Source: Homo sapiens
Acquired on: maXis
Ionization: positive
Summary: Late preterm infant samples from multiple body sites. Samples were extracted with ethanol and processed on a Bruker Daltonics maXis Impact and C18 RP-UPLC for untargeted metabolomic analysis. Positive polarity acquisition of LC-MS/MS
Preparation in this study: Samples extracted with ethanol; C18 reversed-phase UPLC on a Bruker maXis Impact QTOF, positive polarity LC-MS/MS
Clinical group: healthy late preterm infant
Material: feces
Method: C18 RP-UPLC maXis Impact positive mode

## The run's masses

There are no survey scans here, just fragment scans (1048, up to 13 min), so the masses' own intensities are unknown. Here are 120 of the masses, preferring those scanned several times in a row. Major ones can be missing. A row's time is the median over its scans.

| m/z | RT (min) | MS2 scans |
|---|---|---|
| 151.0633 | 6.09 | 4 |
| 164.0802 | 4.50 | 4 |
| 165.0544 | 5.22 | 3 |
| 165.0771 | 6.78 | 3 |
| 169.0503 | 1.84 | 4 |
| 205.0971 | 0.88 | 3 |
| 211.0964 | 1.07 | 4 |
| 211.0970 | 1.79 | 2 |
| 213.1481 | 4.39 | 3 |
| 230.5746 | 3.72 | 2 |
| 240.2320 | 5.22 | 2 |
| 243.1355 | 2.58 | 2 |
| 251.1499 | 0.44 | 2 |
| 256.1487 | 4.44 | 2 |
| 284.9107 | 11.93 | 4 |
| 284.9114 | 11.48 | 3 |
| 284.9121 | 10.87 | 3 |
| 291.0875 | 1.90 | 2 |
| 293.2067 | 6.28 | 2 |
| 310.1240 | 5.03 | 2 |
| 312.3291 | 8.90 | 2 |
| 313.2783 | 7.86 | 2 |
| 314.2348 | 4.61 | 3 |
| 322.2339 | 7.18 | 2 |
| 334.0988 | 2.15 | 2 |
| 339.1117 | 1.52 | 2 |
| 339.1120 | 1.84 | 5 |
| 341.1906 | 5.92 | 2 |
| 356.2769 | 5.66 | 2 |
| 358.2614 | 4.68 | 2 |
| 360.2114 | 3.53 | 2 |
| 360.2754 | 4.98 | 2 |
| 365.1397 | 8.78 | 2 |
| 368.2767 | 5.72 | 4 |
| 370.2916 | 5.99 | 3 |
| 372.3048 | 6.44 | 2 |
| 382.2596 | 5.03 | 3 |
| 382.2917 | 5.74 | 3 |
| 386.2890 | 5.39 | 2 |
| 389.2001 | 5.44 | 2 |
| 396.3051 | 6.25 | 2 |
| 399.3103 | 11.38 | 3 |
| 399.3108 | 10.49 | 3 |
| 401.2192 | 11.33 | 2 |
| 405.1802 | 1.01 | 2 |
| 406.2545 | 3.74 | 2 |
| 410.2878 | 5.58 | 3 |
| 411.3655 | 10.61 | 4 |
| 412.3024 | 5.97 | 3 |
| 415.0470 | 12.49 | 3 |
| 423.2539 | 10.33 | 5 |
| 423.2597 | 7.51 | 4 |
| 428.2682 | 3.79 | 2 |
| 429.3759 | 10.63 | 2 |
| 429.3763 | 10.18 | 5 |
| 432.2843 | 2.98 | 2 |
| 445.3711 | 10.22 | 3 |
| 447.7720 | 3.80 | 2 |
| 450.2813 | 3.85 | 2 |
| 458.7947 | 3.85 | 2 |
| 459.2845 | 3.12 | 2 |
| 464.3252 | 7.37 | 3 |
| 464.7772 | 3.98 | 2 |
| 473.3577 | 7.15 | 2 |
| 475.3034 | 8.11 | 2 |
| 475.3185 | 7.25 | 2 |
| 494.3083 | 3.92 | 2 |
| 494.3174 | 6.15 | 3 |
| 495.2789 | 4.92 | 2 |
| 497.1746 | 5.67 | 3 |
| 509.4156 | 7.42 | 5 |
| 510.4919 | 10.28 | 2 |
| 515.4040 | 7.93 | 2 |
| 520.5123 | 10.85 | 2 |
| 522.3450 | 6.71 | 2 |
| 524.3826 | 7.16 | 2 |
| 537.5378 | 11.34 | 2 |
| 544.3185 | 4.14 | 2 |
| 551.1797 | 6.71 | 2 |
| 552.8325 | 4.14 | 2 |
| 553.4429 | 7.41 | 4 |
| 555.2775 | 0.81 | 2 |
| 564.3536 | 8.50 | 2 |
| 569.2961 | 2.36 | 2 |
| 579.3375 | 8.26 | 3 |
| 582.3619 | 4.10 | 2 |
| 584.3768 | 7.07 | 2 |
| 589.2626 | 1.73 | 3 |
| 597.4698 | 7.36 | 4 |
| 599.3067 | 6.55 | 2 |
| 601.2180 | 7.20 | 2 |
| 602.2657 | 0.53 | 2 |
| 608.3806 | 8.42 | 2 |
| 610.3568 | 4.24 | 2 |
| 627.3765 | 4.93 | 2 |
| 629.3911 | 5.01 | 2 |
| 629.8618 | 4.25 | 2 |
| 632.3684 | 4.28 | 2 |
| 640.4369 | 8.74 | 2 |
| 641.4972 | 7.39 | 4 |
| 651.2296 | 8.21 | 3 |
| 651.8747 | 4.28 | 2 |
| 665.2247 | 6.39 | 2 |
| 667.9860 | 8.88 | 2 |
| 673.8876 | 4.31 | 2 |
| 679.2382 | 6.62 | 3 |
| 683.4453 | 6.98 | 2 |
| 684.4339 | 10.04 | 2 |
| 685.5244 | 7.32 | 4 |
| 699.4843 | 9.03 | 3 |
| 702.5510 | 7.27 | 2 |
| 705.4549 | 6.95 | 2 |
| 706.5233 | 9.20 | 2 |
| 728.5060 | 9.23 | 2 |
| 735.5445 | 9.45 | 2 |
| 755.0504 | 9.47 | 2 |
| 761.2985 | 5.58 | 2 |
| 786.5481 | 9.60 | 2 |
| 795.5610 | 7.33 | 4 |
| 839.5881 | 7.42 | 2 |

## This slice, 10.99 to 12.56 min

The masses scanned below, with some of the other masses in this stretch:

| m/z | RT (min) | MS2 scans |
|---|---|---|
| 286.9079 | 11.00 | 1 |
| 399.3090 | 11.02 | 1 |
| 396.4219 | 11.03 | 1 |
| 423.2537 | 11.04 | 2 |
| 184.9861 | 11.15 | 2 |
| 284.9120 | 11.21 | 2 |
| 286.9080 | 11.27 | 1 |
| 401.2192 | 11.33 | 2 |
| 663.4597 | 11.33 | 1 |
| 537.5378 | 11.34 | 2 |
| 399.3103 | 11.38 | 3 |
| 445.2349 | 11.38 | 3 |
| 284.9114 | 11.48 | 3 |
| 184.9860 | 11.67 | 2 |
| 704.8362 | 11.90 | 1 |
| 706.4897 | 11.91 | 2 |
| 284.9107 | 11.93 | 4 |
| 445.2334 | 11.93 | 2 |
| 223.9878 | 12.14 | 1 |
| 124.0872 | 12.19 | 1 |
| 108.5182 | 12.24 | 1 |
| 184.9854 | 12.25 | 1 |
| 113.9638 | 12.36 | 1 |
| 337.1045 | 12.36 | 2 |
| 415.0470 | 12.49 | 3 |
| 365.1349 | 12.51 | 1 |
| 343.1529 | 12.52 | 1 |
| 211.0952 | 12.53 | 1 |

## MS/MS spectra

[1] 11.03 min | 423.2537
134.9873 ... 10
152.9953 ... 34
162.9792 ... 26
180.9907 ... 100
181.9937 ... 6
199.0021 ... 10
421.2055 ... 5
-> Tentatively dibutyl 2-dibutoxyphosphorylbutanedioate, CCCCOC(=O)CC(C(=O)OCCCC)P(=O)(OCCCC)OCCCC (C20H39O7P, [M+H]+). This scan alone may not settle the call.
Ranked candidates for C20H39O7P [M+H]+: dibutyl 2-dibutoxyphosphorylbutanedioate, CCCCOC(=O)CC(C(=O)OCCCC)P(=O)(OCCCC)OCCCC (0.55); something else (0.45)
Annotated peaks: m/z 152.9953 C3H6O5P+; m/z 162.9792 C4H4O5P+; m/z 180.9907 C4H6O6P+

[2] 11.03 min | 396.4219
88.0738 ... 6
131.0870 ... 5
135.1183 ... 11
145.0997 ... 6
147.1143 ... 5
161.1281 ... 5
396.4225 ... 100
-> Best ion formula, uncertain: C26H54NO+. This scan alone may not settle the call.

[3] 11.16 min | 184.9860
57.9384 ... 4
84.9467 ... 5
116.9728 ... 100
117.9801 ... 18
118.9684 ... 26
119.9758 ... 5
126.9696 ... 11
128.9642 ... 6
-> Reads as inorganic or metal-containing ion.

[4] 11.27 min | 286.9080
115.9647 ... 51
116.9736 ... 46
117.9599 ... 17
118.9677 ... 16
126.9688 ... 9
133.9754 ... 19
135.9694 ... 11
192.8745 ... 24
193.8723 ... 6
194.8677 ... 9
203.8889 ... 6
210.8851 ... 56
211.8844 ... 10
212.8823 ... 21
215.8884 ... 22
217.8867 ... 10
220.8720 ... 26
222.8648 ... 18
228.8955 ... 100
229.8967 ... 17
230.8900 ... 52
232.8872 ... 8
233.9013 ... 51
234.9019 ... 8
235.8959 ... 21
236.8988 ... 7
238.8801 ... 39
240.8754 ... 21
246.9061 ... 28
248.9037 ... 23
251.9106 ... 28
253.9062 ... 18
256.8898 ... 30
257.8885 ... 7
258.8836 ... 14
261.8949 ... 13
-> Reads as inorganic or metal-containing ion.

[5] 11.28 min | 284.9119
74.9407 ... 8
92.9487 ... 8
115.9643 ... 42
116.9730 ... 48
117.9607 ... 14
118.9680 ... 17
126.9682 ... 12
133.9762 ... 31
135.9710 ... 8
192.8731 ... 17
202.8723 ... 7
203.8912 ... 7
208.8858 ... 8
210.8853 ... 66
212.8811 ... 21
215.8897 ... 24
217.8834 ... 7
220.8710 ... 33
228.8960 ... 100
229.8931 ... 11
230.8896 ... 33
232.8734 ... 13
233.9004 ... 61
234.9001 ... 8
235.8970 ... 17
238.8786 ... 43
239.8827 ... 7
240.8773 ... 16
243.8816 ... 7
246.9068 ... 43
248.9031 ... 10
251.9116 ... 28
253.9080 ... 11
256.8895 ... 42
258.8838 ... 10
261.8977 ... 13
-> Reads as inorganic or metal-containing ion.

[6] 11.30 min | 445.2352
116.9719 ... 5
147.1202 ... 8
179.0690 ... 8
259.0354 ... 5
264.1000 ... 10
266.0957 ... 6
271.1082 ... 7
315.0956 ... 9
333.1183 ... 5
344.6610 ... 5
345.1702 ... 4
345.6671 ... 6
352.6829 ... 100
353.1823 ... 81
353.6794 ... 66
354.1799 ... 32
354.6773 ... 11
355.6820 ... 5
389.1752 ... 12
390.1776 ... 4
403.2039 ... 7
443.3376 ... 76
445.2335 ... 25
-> Best ion formula, uncertain: C20H39NaO7P+. This scan alone may not settle the call. Much of the strong signal is not assigned to this ion.

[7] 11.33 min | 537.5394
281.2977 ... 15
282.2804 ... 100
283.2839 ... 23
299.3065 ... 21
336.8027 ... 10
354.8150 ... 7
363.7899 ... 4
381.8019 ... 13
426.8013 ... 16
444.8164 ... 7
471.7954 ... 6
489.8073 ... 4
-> [M+H]+ of C34H68N2O2; a weak lead is N-[2-(hexadecanoylamino)ethyl]hexadecanamide, CCCCCCCCCCCCCCCC(=O)NCCNC(=O)CCCCCCCCCCCCCCC or something close to it. Likely class: Fatty Acyls.
Annotated peaks: m/z 281.2977 C18H37N2+; m/z 282.2804 C18H36NO+; m/z 299.3065 C18H39N2O+

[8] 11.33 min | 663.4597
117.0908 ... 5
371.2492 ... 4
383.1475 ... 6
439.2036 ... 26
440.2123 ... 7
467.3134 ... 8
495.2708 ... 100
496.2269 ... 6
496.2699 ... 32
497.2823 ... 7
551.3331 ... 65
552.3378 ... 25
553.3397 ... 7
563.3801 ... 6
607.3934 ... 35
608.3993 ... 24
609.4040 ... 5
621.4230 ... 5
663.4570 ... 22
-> [M+H]+ of C42H63O4P, probably Tris(2,4-di-tert-butylphenyl)phosphate, CC(C)(C)c1ccc(OP(=O)(Oc2ccc(C(C)(C)C)cc2C(C)(C)C)Oc2ccc(C(C)(C)C)cc2C(C)(C)C)c(C(C)(C)C)c1.
Ranked candidates for C42H63O4P [M+H]+: Tris(2,4-di-tert-butylphenyl)phosphate, CC(C)(C)c1ccc(OP(=O)(Oc2ccc(C(C)(C)C)cc2C(C)(C)C)Oc2ccc(C(C)(C)C)cc2C(C)(C)C)c(C(C)(C)C)c1 (0.83); something else (0.17)
Annotated peaks: m/z 439.2036 C26H32O4P+; m/z 495.2708 C30H40O4P+ (C12H24 lost); m/z 497.2823 C30H42O4P+ (C12H22 lost); m/z 551.3331 C34H48O4P+ (C8H16 lost); m/z 607.3934 C38H56O4P+ (C4H8 lost); m/z 663.4570 C42H64O4P+ precursor

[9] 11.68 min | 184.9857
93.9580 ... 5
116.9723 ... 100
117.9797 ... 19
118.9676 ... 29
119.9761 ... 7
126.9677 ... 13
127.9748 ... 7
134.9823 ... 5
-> Reads as inorganic or metal-containing ion.

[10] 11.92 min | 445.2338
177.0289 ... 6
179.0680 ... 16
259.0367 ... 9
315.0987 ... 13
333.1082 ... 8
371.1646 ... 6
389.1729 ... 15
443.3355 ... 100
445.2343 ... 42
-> Best ion formula, uncertain: C20H39NaO7P+. This scan alone may not settle the call.

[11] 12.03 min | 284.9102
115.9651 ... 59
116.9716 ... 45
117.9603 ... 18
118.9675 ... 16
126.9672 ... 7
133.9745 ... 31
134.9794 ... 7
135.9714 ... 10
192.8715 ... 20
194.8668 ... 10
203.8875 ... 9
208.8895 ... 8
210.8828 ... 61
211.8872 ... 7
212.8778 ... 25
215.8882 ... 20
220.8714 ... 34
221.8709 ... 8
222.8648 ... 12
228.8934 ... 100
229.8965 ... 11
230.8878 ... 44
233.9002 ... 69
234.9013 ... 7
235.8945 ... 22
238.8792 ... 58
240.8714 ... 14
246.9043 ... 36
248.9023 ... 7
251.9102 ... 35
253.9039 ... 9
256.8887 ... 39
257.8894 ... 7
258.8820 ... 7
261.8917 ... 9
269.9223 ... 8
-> Reads as inorganic or metal-containing ion.

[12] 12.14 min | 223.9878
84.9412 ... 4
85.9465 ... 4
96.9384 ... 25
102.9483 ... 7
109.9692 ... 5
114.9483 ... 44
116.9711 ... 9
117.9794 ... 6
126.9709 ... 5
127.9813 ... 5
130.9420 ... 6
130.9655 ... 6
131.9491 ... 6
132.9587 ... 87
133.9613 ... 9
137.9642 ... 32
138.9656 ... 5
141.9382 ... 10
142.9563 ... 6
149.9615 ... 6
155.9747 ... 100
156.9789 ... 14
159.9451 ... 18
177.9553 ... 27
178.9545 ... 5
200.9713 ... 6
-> Reads as inorganic or metal-containing ion.

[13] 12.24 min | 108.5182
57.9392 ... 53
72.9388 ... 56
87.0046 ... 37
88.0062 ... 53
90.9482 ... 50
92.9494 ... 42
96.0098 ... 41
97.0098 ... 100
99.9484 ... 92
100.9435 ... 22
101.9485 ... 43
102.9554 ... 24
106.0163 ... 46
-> Reads as inorganic or metal-containing ion. This scan alone may not settle the call.

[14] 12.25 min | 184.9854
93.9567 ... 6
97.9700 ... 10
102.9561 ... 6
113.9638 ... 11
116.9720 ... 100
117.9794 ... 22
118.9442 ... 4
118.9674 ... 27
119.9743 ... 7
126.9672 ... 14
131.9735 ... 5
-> Reads as inorganic or metal-containing ion.

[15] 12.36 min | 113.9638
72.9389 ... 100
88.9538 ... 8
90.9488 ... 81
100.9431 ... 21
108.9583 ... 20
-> Reads as inorganic or metal-containing ion.

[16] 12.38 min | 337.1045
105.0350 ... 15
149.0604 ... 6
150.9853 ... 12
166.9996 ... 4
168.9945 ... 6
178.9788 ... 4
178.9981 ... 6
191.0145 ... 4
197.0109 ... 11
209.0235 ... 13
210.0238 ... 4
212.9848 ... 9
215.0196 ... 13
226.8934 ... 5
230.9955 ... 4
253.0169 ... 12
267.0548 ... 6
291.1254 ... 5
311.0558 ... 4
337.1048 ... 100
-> Best ion formula, uncertain: C18H18NaO5+. This scan alone may not settle the call.

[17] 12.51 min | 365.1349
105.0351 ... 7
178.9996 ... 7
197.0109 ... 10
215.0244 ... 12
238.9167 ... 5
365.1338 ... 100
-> Ion formula C20H22NaO5+; adduct and structure open. This ion alone may not settle the call.

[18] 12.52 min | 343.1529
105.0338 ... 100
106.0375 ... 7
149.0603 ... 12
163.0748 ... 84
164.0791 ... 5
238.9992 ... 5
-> Tentatively Di(propylene glycol) dibenzoate, CC(COCC(C)OC(=O)c1ccccc1)OC(=O)c1ccccc1 (C20H22O5, [M+H]+).
Ranked candidates for C20H22O5 [M+H]+: Di(propylene glycol) dibenzoate, CC(COCC(C)OC(=O)c1ccccc1)OC(=O)c1ccccc1 (0.59); 2-(2-benzoyloxypropoxy)propyl benzoate, CC(COC(=O)c1ccccc1)OCC(C)OC(=O)c1ccccc1 (0.11); 3-(3-benzoyloxypropoxy)propyl benzoate, O=C(OCCCOCCCOC(=O)c1ccccc1)c1ccccc1 (0.10); 2-(1-benzoyloxypropan-2-yloxy)propyl benzoate, CC(COC(=O)c1ccccc1)OC(C)COC(=O)c1ccccc1 (0.09); something else (0.11)
Annotated peaks: m/z 105.0338 C7H5O+; m/z 149.0603 C9H9O2+ (C11H14O3 lost); m/z 163.0748 C10H11O2+ (C10H12O3 lost)

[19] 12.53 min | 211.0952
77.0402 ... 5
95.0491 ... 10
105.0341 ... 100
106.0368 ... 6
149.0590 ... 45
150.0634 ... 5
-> [M+H]+ of C11H14O4, probably 2-(2-Hydroxyethoxy)ethyl benzoate, O=C(OCCOCCO)c1ccccc1. Likely class: Benzene and substituted derivatives.
Ranked candidates for C11H14O4 [M+H]+: 2-(2-Hydroxyethoxy)ethyl benzoate, O=C(OCCOCCO)c1ccccc1 (0.75); something else (0.25)
Annotated peaks: m/z 77.0402 C6H5+ phenyl; m/z 95.0491 C6H7O+ (C5H8O3 lost); m/z 105.0341 C7H5O+ benzoyl; m/z 149.0590 C9H9O2+ (*CCOC(=O)c1ccccc1)

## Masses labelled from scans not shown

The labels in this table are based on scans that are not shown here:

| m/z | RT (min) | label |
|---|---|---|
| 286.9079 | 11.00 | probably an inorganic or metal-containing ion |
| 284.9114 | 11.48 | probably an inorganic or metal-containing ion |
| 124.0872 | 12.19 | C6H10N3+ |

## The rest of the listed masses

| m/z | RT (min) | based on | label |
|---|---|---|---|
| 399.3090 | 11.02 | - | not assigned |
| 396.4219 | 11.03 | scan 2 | tentatively C26H54NO+ |
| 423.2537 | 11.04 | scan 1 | tentatively dibutyl 2-dibutoxyphosphorylbutanedioate, C20H39O7P [M+H]+, usually a lab contaminant |
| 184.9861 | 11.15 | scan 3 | probably an inorganic or metal-containing ion |
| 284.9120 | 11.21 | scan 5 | probably an inorganic or metal-containing ion |
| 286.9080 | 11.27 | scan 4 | probably an inorganic or metal-containing ion |
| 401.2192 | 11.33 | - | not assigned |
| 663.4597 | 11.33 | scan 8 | likely Tris(2,4-di-tert-butylphenyl)phosphate, C42H63O4P [M+H]+, usually a lab contaminant |
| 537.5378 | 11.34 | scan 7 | tentatively N-[2-(hexadecanoylamino)ethyl]hexadecanamide or an isomer, C34H68N2O2 [M+H]+, usually a lab contaminant |
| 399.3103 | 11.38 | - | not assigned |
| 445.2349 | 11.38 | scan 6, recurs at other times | tentatively C20H39NaO7P+ (the spectrum may be mixed) (perhaps background, or a peak's tail) |
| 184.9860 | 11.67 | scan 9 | probably an inorganic or metal-containing ion |
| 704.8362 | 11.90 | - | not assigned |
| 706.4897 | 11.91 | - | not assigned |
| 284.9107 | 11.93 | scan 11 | probably an inorganic or metal-containing ion |
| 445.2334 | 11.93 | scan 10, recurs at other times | tentatively C20H39NaO7P+ (perhaps background, or a peak's tail) |
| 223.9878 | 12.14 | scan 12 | probably an inorganic or metal-containing ion |
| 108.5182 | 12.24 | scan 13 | probably an inorganic or metal-containing ion |
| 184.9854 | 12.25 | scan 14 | probably an inorganic or metal-containing ion |
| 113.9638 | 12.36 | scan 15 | probably an inorganic or metal-containing ion |
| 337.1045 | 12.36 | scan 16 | tentatively C18H18NaO5+ |
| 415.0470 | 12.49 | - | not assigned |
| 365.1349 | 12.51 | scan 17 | probably C20H22NaO5+ |
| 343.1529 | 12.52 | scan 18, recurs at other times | tentatively Di(propylene glycol) dibenzoate, C20H22O5 [M+H]+, usually a lab contaminant (perhaps background, or a peak's tail) |
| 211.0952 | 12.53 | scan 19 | likely 2-(2-Hydroxyethoxy)ethyl benzoate, C11H14O4 [M+H]+, usually a lab contaminant |